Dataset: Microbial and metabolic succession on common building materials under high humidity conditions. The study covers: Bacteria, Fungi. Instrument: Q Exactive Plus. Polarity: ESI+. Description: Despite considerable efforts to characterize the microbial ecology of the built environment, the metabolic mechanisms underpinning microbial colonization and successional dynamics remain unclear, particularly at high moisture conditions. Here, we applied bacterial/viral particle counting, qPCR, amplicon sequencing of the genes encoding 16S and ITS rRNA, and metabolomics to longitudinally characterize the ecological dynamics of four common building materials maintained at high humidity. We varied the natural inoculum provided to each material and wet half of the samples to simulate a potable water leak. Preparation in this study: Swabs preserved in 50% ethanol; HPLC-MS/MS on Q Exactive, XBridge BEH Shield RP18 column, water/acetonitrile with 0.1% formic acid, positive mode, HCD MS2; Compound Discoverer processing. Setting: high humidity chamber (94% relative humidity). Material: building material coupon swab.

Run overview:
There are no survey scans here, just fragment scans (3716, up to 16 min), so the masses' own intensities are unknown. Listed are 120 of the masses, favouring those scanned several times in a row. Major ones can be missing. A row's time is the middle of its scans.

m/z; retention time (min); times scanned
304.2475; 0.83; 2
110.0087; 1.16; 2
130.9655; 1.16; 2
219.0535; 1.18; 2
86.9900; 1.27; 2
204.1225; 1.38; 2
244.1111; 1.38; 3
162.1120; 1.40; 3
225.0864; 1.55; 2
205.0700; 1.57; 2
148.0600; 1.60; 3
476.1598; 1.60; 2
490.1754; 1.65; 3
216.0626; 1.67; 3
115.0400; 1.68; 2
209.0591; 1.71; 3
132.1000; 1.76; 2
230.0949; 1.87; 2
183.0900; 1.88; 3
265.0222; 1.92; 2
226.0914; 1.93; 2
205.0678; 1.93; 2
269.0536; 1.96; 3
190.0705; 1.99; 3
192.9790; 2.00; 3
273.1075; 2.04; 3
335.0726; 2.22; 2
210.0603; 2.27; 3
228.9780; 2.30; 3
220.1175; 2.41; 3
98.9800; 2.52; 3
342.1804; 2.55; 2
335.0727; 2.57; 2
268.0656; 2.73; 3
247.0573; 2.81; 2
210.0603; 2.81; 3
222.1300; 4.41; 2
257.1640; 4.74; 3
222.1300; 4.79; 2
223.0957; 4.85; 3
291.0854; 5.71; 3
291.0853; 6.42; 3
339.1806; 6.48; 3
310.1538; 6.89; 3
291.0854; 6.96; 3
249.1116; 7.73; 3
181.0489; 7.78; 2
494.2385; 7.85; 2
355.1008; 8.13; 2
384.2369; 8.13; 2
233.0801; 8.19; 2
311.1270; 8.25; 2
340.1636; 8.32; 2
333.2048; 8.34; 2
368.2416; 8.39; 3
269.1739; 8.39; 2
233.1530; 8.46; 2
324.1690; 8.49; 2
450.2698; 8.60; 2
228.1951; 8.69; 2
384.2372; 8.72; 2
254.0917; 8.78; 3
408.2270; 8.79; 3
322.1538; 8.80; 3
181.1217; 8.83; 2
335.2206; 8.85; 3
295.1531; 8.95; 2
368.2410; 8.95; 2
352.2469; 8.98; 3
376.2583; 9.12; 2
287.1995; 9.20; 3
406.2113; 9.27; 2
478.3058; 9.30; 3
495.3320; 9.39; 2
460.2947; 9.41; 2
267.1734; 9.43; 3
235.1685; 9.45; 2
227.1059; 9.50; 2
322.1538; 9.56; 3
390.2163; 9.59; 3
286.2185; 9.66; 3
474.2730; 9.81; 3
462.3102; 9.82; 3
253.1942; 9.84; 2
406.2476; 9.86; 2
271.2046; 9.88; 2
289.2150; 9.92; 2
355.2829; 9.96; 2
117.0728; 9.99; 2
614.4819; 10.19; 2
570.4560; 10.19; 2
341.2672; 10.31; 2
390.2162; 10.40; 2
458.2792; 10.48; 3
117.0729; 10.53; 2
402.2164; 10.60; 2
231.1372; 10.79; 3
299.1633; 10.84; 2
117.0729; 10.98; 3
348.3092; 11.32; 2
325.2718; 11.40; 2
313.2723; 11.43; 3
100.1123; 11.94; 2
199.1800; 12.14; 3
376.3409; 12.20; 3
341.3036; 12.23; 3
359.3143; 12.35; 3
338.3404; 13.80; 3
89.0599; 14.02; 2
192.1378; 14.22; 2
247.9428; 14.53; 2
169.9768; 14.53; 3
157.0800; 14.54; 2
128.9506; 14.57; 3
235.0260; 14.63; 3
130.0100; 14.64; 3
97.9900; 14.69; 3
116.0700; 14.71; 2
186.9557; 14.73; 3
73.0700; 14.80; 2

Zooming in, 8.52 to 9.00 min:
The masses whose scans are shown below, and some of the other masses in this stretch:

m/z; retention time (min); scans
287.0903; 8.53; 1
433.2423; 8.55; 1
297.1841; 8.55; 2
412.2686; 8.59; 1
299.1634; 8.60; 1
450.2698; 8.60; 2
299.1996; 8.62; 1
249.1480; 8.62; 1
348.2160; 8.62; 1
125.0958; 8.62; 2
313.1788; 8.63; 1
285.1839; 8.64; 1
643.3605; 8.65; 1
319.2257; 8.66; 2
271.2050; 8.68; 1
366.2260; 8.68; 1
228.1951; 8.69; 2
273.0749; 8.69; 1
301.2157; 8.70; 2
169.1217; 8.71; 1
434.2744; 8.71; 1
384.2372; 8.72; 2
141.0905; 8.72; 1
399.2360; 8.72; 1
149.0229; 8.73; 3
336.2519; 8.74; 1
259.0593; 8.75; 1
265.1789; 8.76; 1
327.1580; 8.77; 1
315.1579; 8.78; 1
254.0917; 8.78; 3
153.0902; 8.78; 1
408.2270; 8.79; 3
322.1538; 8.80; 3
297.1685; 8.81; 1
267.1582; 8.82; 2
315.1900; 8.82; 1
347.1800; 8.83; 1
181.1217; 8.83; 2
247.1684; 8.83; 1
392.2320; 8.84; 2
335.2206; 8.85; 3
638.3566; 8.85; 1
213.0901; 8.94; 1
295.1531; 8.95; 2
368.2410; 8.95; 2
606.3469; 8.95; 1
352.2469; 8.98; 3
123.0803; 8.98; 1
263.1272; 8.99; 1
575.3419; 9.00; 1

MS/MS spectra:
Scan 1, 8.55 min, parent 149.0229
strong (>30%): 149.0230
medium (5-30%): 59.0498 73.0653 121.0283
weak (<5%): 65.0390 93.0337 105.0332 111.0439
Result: Ion formula C8H5O3+; adduct and structure open.
Peak formulas, by exact mass: 149.0230: C8H5O3+ (precursor); 121.0283: C7H5O2+; 105.0332: C7H5O+; 93.0337: C6H5O+; 65.0390: C5H5+

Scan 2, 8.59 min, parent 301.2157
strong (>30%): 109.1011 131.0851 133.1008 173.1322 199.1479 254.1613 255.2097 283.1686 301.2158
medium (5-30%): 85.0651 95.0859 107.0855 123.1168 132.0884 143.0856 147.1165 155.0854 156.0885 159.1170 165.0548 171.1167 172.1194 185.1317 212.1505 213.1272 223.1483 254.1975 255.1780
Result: Ion formula C20H29O2+; adduct and structure open. Likely class: Prenol lipids.
Peak formulas, by exact mass: 301.2158: C20H29O2+ (precursor); 255.2097: C19H27+; 223.1483: C17H19+; 213.1272: C15H17O+; 199.1479: C15H19+; 185.1317: C14H17+; 173.1322: C13H17+; 171.1167: C13H15+; 159.1170: C12H15+; 155.0854: C12H11+; 147.1165: C11H15+; 143.0856: C11H11+; 133.1008: C10H13+; 131.0851: C10H11+; 123.1168: C9H15+; 109.1011: C8H13+; 107.0855: C8H11+; 95.0859: C7H11+; 85.0651: C5H9O+

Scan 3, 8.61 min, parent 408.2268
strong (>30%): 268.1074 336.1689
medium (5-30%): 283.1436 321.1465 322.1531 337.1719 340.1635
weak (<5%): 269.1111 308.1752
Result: C24H30N3O3+; most likely C24H29N3O3 as [M+H]+. No structure assigned.
Structure candidates for C24H29N3O3 [M+H]+, most likely first: Variecolorin M, C=CC(C)(C)c1[nH]c2c(CC=C(C)CO)cccc2c1C=C1NC(=O)C(C)NC1=O, p=0.09; C=CC(C)(C)c1[nH]c2ccc(CC3OC3(C)C)cc2c1C=C1NC(=O)C(C)NC1=O, p=0.04; variecolorin C, C=CC(C)(C)c1[nH]c2ccc(CC(O)C(=C)C)cc2c1C=C1NC(=O)C(C)NC1=O, p=0.04; something else, p=0.83
Peak formulas, by exact mass: 336.1689: C20H22N3O2+; 322.1531: C19H20N3O2+; 308.1752: C19H22N3O+; 283.1436: C17H19N2O2+; 268.1074: C15H14N3O2+

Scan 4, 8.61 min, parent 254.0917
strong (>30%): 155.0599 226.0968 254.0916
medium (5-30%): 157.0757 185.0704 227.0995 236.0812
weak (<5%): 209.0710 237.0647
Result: Ion formula C14H12N3O2+; adduct and structure open.
Peak formulas, by exact mass: 254.0916: C14H12N3O2+ (precursor); 237.0647: C14H9N2O2+; 236.0812: C14H10N3O+; 226.0968: C13H12N3O+; 209.0710: C13H9N2O+; 185.0704: C11H9N2O+; 157.0757: C10H9N2+; 155.0599: C10H7N2+

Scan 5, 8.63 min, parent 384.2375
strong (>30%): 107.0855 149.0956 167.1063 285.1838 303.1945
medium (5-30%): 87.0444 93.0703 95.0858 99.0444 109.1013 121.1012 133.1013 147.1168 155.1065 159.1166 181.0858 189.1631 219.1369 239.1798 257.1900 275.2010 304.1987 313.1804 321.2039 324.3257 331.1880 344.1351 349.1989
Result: C20H34NO6+; most likely C20H30O6 as [M+NH4]+. No structure assigned.
Peak formulas, by exact mass: 349.1989: C20H29O5+; 313.1804: C20H25O3+; 303.1945: C19H27O3+; 285.1838: C19H25O2+; 275.2010: C18H27O2+; 257.1900: C18H25O+; 239.1798: C18H23+; 219.1369: C14H19O2+; 189.1631: C14H21+; 181.0858: C10H13O3+; 167.1063: C10H15O2+; 159.1166: C12H15+; 155.1065: C9H15O2+; 149.0956: C10H13O+; 147.1168: C11H15+; 133.1013: C10H13+; 121.1012: C9H13+; 109.1013: C8H13+; 107.0855: C8H11+; 99.0444: C5H7O2+; 95.0858: C7H11+; 93.0703: C7H9+; 87.0444: C4H7O2+

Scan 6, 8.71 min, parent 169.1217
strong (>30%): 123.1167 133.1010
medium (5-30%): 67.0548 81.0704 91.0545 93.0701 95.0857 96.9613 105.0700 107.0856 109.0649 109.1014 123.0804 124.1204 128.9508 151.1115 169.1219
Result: Ion formula C10H17O2+; adduct and structure open.
Peak formulas, by exact mass: 169.1219: C10H17O2+ (precursor); 151.1115: C10H15O+; 133.1010: C10H13+; 123.1167: C9H15+; 123.0804: C8H11O+; 109.1014: C8H13+; 109.0649: C7H9O+; 107.0856: C8H11+; 105.0700: C8H9+; 95.0857: C7H11+; 93.0701: C7H9+; 91.0545: C7H7+; 81.0704: C6H9+; 67.0548: C5H7+

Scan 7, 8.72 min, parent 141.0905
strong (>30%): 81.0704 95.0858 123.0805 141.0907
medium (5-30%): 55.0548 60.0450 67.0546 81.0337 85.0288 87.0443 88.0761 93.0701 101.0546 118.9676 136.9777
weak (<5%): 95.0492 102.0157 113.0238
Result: Ion formula C8H13O2+; adduct and structure open.
Peak formulas, by exact mass: 141.0907: C8H13O2+ (precursor); 123.0805: C8H11O+; 95.0858: C7H11+; 95.0492: C6H7O+; 93.0701: C7H9+; 87.0443: C4H7O2+; 85.0288: C4H5O2+; 81.0704: C6H9+; 81.0337: C5H5O+; 67.0546: C5H7+; 55.0548: C4H7+

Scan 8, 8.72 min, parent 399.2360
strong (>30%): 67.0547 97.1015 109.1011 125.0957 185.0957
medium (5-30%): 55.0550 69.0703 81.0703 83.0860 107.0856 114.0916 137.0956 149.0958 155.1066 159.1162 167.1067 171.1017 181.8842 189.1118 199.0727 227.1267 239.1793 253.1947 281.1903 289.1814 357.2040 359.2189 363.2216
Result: Candidate ion formulas, none certain: C21H35O7+ 0.74. If C21H35O7+: peaks explained: 281.1903 C20H25O+, 253.1947 C19H25+, 239.1793 C18H23+, 227.1267 C12H19O4+, 189.1118 C9H17O4+, 185.0957 C13H13O+, 171.1017 C9H15O3+, 167.1067 C10H15O2+, 159.1162 C12H15+, 155.1066 C9H15O2+, 149.0958 C10H13O+, 137.0956 C9H13O+, 125.0957 C8H13O+, 109.1011 C8H13+, 107.0856 C8H11+, 97.1015 C7H13+, 83.0860 C6H11+, 81.0703 C6H9+, 69.0703 C5H9+, 67.0547 C5H7+, 55.0550 C4H7+. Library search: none.

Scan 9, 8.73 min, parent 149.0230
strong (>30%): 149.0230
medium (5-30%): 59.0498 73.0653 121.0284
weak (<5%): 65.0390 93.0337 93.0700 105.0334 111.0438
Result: Ion formula C8H5O3+; adduct and structure open.
Peak formulas, by exact mass: 149.0230: C8H5O3+ (precursor); 121.0284: C7H5O2+; 105.0334: C7H5O+; 93.0337: C6H5O+; 65.0390: C5H5+

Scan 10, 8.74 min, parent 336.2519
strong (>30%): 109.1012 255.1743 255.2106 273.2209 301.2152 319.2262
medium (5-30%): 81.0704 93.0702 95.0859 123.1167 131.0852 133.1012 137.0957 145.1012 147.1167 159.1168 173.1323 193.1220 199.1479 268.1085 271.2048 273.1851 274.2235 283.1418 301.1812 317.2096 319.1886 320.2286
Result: Ion formula C20H34NO3+; adduct and structure open.
Peak formulas, by exact mass: 319.2262: C20H31O3+; 301.2152: C20H29O2+; 273.2209: C19H29O+; 273.1851: C18H25O2+; 271.2048: C19H27O+; 255.2106: C19H27+; 255.1743: C18H23O+; 193.1220: C12H17O2+; 173.1323: C13H17+; 159.1168: C12H15+; 147.1167: C11H15+; 145.1012: C11H13+; 137.0957: C9H13O+; 133.1012: C10H13+; 131.0852: C10H11+; 123.1167: C9H15+; 109.1012: C8H13+; 95.0859: C7H11+; 93.0702: C7H9+; 81.0704: C6H9+

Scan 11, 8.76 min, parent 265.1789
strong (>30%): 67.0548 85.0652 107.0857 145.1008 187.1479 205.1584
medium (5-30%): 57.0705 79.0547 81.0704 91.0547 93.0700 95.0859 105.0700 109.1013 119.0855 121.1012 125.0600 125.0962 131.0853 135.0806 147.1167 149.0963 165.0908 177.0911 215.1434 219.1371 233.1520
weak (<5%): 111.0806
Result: Ion formula C16H25O3+; adduct and structure open.
Peak formulas, by exact mass: 219.1371: C14H19O2+; 215.1434: C15H19O+; 205.1584: C14H21O+; 187.1479: C14H19+; 177.0911: C11H13O2+; 165.0908: C10H13O2+; 149.0963: C10H13O+; 147.1167: C11H15+; 145.1008: C11H13+; 135.0806: C9H11O+; 131.0853: C10H11+; 125.0962: C8H13O+; 125.0600: C7H9O2+; 121.1012: C9H13+; 119.0855: C9H11+; 111.0806: C7H11O+; 109.1013: C8H13+; 107.0857: C8H11+; 105.0700: C8H9+; 95.0859: C7H11+; 93.0700: C7H9+; 91.0547: C7H7+; 85.0652: C5H9O+; 81.0704: C6H9+; 79.0547: C6H7+; 67.0548: C5H7+; 57.0705: C4H9+

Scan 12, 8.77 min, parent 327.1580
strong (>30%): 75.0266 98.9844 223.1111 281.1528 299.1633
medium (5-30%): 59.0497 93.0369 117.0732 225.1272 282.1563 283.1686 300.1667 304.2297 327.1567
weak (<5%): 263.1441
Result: Ion formula C20H23O4+; adduct and structure open.
Structure candidates, most likely first: CC12CCCC3(C)C1=C(OC2=O)C(=O)c1cc(C(C)(C)O)ccc13 as [M+H]+, p=0.32; Cc1cc(=O)c(C)c2c3c1CC1C4CC(C)C(CC2)(C(=O)O4)C31O as [M+H]+, p=0.05; Cc1c2c3c(cc(=O)c1C)CCC14C(=O)OC(CC1C)C(C2)C34O as [M+H]+, p=0.05; CC1(C(=O)O)CCCC2(C)C1=C(O)C(=O)c1cc(C(C)(C)O)ccc12 as [M+H-H2O]+, p=0.04; something else, p=0.54
Peak formulas, by exact mass: 327.1567: C20H23O4+ (precursor); 299.1633: C19H23O3+; 283.1686: C19H23O2+; 281.1528: C19H21O2+; 263.1441: C19H19O+; 225.1272: C16H17O+; 223.1111: C16H15O+; 59.0497: C3H7O+

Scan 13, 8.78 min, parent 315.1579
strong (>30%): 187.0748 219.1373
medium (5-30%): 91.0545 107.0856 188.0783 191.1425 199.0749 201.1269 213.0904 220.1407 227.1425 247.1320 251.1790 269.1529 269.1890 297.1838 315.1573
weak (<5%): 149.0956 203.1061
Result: Ion formula C19H23O4+; adduct and structure open.
Peak formulas, by exact mass: 315.1573: C19H23O4+ (precursor); 269.1529: C18H21O2+; 247.1320: C15H19O3+; 227.1425: C16H19O+; 219.1373: C14H19O2+; 213.0904: C14H13O2+; 203.1061: C13H15O2+; 201.1269: C14H17O+; 199.0749: C13H11O2+; 191.1425: C13H19O+; 187.0748: C12H11O2+; 149.0956: C10H13O+; 107.0856: C8H11+; 91.0545: C7H7+

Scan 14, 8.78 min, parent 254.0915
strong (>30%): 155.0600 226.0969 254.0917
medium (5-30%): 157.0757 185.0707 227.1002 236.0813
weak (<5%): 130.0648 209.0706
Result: Ion formula C14H12N3O2+; adduct and structure open.
Peak formulas, by exact mass: 254.0917: C14H12N3O2+ (precursor); 236.0813: C14H10N3O+; 226.0969: C13H12N3O+; 209.0706: C13H9N2O+; 185.0707: C11H9N2O+; 157.0757: C10H9N2+; 155.0600: C10H7N2+; 130.0648: C9H8N+

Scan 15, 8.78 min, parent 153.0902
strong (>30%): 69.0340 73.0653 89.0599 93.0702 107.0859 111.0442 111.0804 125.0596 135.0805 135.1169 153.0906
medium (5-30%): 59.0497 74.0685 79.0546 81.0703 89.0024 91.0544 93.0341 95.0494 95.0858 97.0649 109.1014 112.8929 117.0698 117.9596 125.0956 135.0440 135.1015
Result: Ion formula C9H13O2+; adduct and structure open. May be an in-source fragment.
Peak formulas, by exact mass: 153.0906: C9H13O2+ (precursor); 135.0805: C9H11O+; 125.0956: C8H13O+; 125.0596: C7H9O2+; 117.0698: C9H9+; 111.0804: C7H11O+; 111.0442: C6H7O2+; 109.1014: C8H13+; 107.0859: C8H11+; 97.0649: C6H9O+; 95.0858: C7H11+; 95.0494: C6H7O+; 93.0702: C7H9+; 93.0341: C6H5O+; 91.0544: C7H7+; 81.0703: C6H9+; 79.0546: C6H7+; 73.0653: C4H9O+; 69.0340: C4H5O+; 59.0497: C3H7O+

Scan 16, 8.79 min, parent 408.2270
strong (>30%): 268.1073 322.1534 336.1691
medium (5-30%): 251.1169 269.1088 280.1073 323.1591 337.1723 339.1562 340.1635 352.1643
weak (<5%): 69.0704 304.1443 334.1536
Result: C24H30N3O3+; most likely C24H29N3O3 as [M+H]+. No structure assigned.
Peak formulas, by exact mass: 352.1643: C20H22N3O3+; 336.1691: C20H22N3O2+; 334.1536: C20H20N3O2+; 322.1534: C19H20N3O2+; 304.1443: C19H18N3O+; 280.1073: C16H14N3O2+; 268.1073: C15H14N3O2+; 251.1169: C16H15N2O+; 69.0704: C5H9+

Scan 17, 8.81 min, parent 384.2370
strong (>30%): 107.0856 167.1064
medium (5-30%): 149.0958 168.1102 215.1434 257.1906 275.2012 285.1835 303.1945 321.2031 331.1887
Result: Level 3: related to the [M+NH4]+ ion of 9-hydroxy-7-(2-hydroxypropan-2-yl)-1,4a-dimethyl-2,3,4,9,10,10a-hexahydrophenanthrene-1-carboxylic acid, CC(C)(O)c1ccc2c(c1)C(O)CC1C(C)(C(=O)O)CCCC21C, with +H2O2 (+34.0055 Da). That gives C20H30O6 ([M+NH4]+). The link is tentative.
Peak formulas, by exact mass: 331.1887: C20H27O4+; 303.1945: C19H27O3+; 285.1835: C19H25O2+; 275.2012: C18H27O2+; 167.1064: C10H15O2+; 149.0958: C10H13O+; 107.0856: C8H11+

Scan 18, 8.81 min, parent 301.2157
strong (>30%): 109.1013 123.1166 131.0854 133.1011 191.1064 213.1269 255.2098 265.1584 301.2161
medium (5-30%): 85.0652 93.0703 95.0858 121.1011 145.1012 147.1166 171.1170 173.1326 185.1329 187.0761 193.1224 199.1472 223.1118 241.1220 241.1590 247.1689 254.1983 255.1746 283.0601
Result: Ion formula C20H29O2+; adduct and structure open.
Peak formulas, by exact mass: 301.2161: C20H29O2+ (precursor); 255.2098: C19H27+; 255.1746: C18H23O+; 247.1689: C16H23O2+; 241.1590: C17H21O+; 213.1269: C15H17O+; 199.1472: C15H19+; 193.1224: C12H17O2+; 191.1064: C12H15O2+; 187.0761: C12H11O2+; 185.1329: C14H17+; 173.1326: C13H17+; 171.1170: C13H15+; 147.1166: C11H15+; 145.1012: C11H13+; 133.1011: C10H13+; 131.0854: C10H11+; 123.1166: C9H15+; 121.1011: C9H13+; 109.1013: C8H13+; 95.0858: C7H11+; 93.0703: C7H9+; 85.0652: C5H9O+

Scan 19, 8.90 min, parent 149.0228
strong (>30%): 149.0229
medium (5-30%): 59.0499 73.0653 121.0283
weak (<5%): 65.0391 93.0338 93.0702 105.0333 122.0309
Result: Ion formula C8H5O3+; adduct and structure open.
Peak formulas, by exact mass: 149.0229: C8H5O3+ (precursor); 121.0283: C7H5O2+; 105.0333: C7H5O+; 93.0338: C6H5O+; 65.0391: C5H5+

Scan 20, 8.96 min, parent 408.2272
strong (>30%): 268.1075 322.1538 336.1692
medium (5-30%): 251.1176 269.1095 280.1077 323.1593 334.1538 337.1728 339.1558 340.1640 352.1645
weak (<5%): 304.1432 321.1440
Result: C24H30N3O3+; most likely C24H29N3O3 as [M+H]+. No structure assigned.
Peak formulas, by exact mass: 352.1645: C20H22N3O3+; 340.1640: C19H22N3O3+; 339.1558: C19H21N3O3+•; 336.1692: C20H22N3O2+; 334.1538: C20H20N3O2+; 322.1538: C19H20N3O2+; 304.1432: C19H18N3O+; 280.1077: C16H14N3O2+; 268.1075: C15H14N3O2+; 251.1176: C16H15N2O+

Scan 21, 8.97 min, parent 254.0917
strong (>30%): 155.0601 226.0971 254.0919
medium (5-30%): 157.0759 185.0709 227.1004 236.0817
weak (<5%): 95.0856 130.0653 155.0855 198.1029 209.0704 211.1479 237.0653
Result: Ion formula C14H12N3O2+; adduct and structure open.
Peak formulas, by exact mass: 254.0919: C14H12N3O2+ (precursor); 237.0653: C14H9N2O2+; 236.0817: C14H10N3O+; 226.0971: C13H12N3O+; 209.0704: C13H9N2O+; 198.1029: C12H12N3+; 185.0709: C11H9N2O+; 157.0759: C10H9N2+; 155.0855: C12H11+; 155.0601: C10H7N2+; 130.0653: C9H8N+

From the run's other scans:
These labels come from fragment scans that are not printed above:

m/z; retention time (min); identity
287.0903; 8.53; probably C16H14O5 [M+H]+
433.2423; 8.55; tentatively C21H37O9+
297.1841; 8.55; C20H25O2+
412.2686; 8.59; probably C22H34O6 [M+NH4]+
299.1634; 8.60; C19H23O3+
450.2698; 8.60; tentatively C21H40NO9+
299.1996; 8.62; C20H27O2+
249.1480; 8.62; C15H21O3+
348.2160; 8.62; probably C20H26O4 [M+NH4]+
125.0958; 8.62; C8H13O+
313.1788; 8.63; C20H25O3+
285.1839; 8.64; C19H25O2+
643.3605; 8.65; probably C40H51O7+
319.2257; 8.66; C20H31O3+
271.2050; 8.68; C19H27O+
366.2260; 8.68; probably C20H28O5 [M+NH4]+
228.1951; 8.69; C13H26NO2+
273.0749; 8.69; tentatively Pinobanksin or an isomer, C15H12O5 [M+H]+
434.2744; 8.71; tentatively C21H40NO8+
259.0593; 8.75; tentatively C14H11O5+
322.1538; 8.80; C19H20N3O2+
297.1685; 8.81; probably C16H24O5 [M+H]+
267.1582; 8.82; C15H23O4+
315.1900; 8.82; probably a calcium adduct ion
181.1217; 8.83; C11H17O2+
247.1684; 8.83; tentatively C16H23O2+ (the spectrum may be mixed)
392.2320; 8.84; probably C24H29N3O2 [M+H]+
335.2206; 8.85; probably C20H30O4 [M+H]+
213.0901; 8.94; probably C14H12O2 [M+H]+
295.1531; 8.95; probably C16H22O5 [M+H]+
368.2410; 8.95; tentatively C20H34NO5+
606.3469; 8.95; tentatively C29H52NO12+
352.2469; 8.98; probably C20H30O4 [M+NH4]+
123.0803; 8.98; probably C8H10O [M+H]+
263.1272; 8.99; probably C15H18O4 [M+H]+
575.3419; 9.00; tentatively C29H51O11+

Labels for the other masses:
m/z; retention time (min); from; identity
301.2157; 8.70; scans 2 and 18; C20H29O2+
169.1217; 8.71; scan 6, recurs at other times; C10H17O2+ (perhaps background, or a peak's tail)
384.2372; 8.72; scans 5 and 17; probably C20H30O6 [M+NH4]+
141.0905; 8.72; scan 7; C8H13O2+
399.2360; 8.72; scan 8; unknown
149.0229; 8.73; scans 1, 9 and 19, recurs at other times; C8H5O3+ (perhaps background, or a peak's tail)
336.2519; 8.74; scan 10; C20H34NO3+
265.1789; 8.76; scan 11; C16H25O3+
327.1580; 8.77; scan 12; C20H23O4+
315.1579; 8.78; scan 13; C19H23O4+
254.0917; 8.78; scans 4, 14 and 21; C14H12N3O2+
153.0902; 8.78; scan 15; C9H13O2+
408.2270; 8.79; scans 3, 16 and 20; probably C24H29N3O3 [M+H]+
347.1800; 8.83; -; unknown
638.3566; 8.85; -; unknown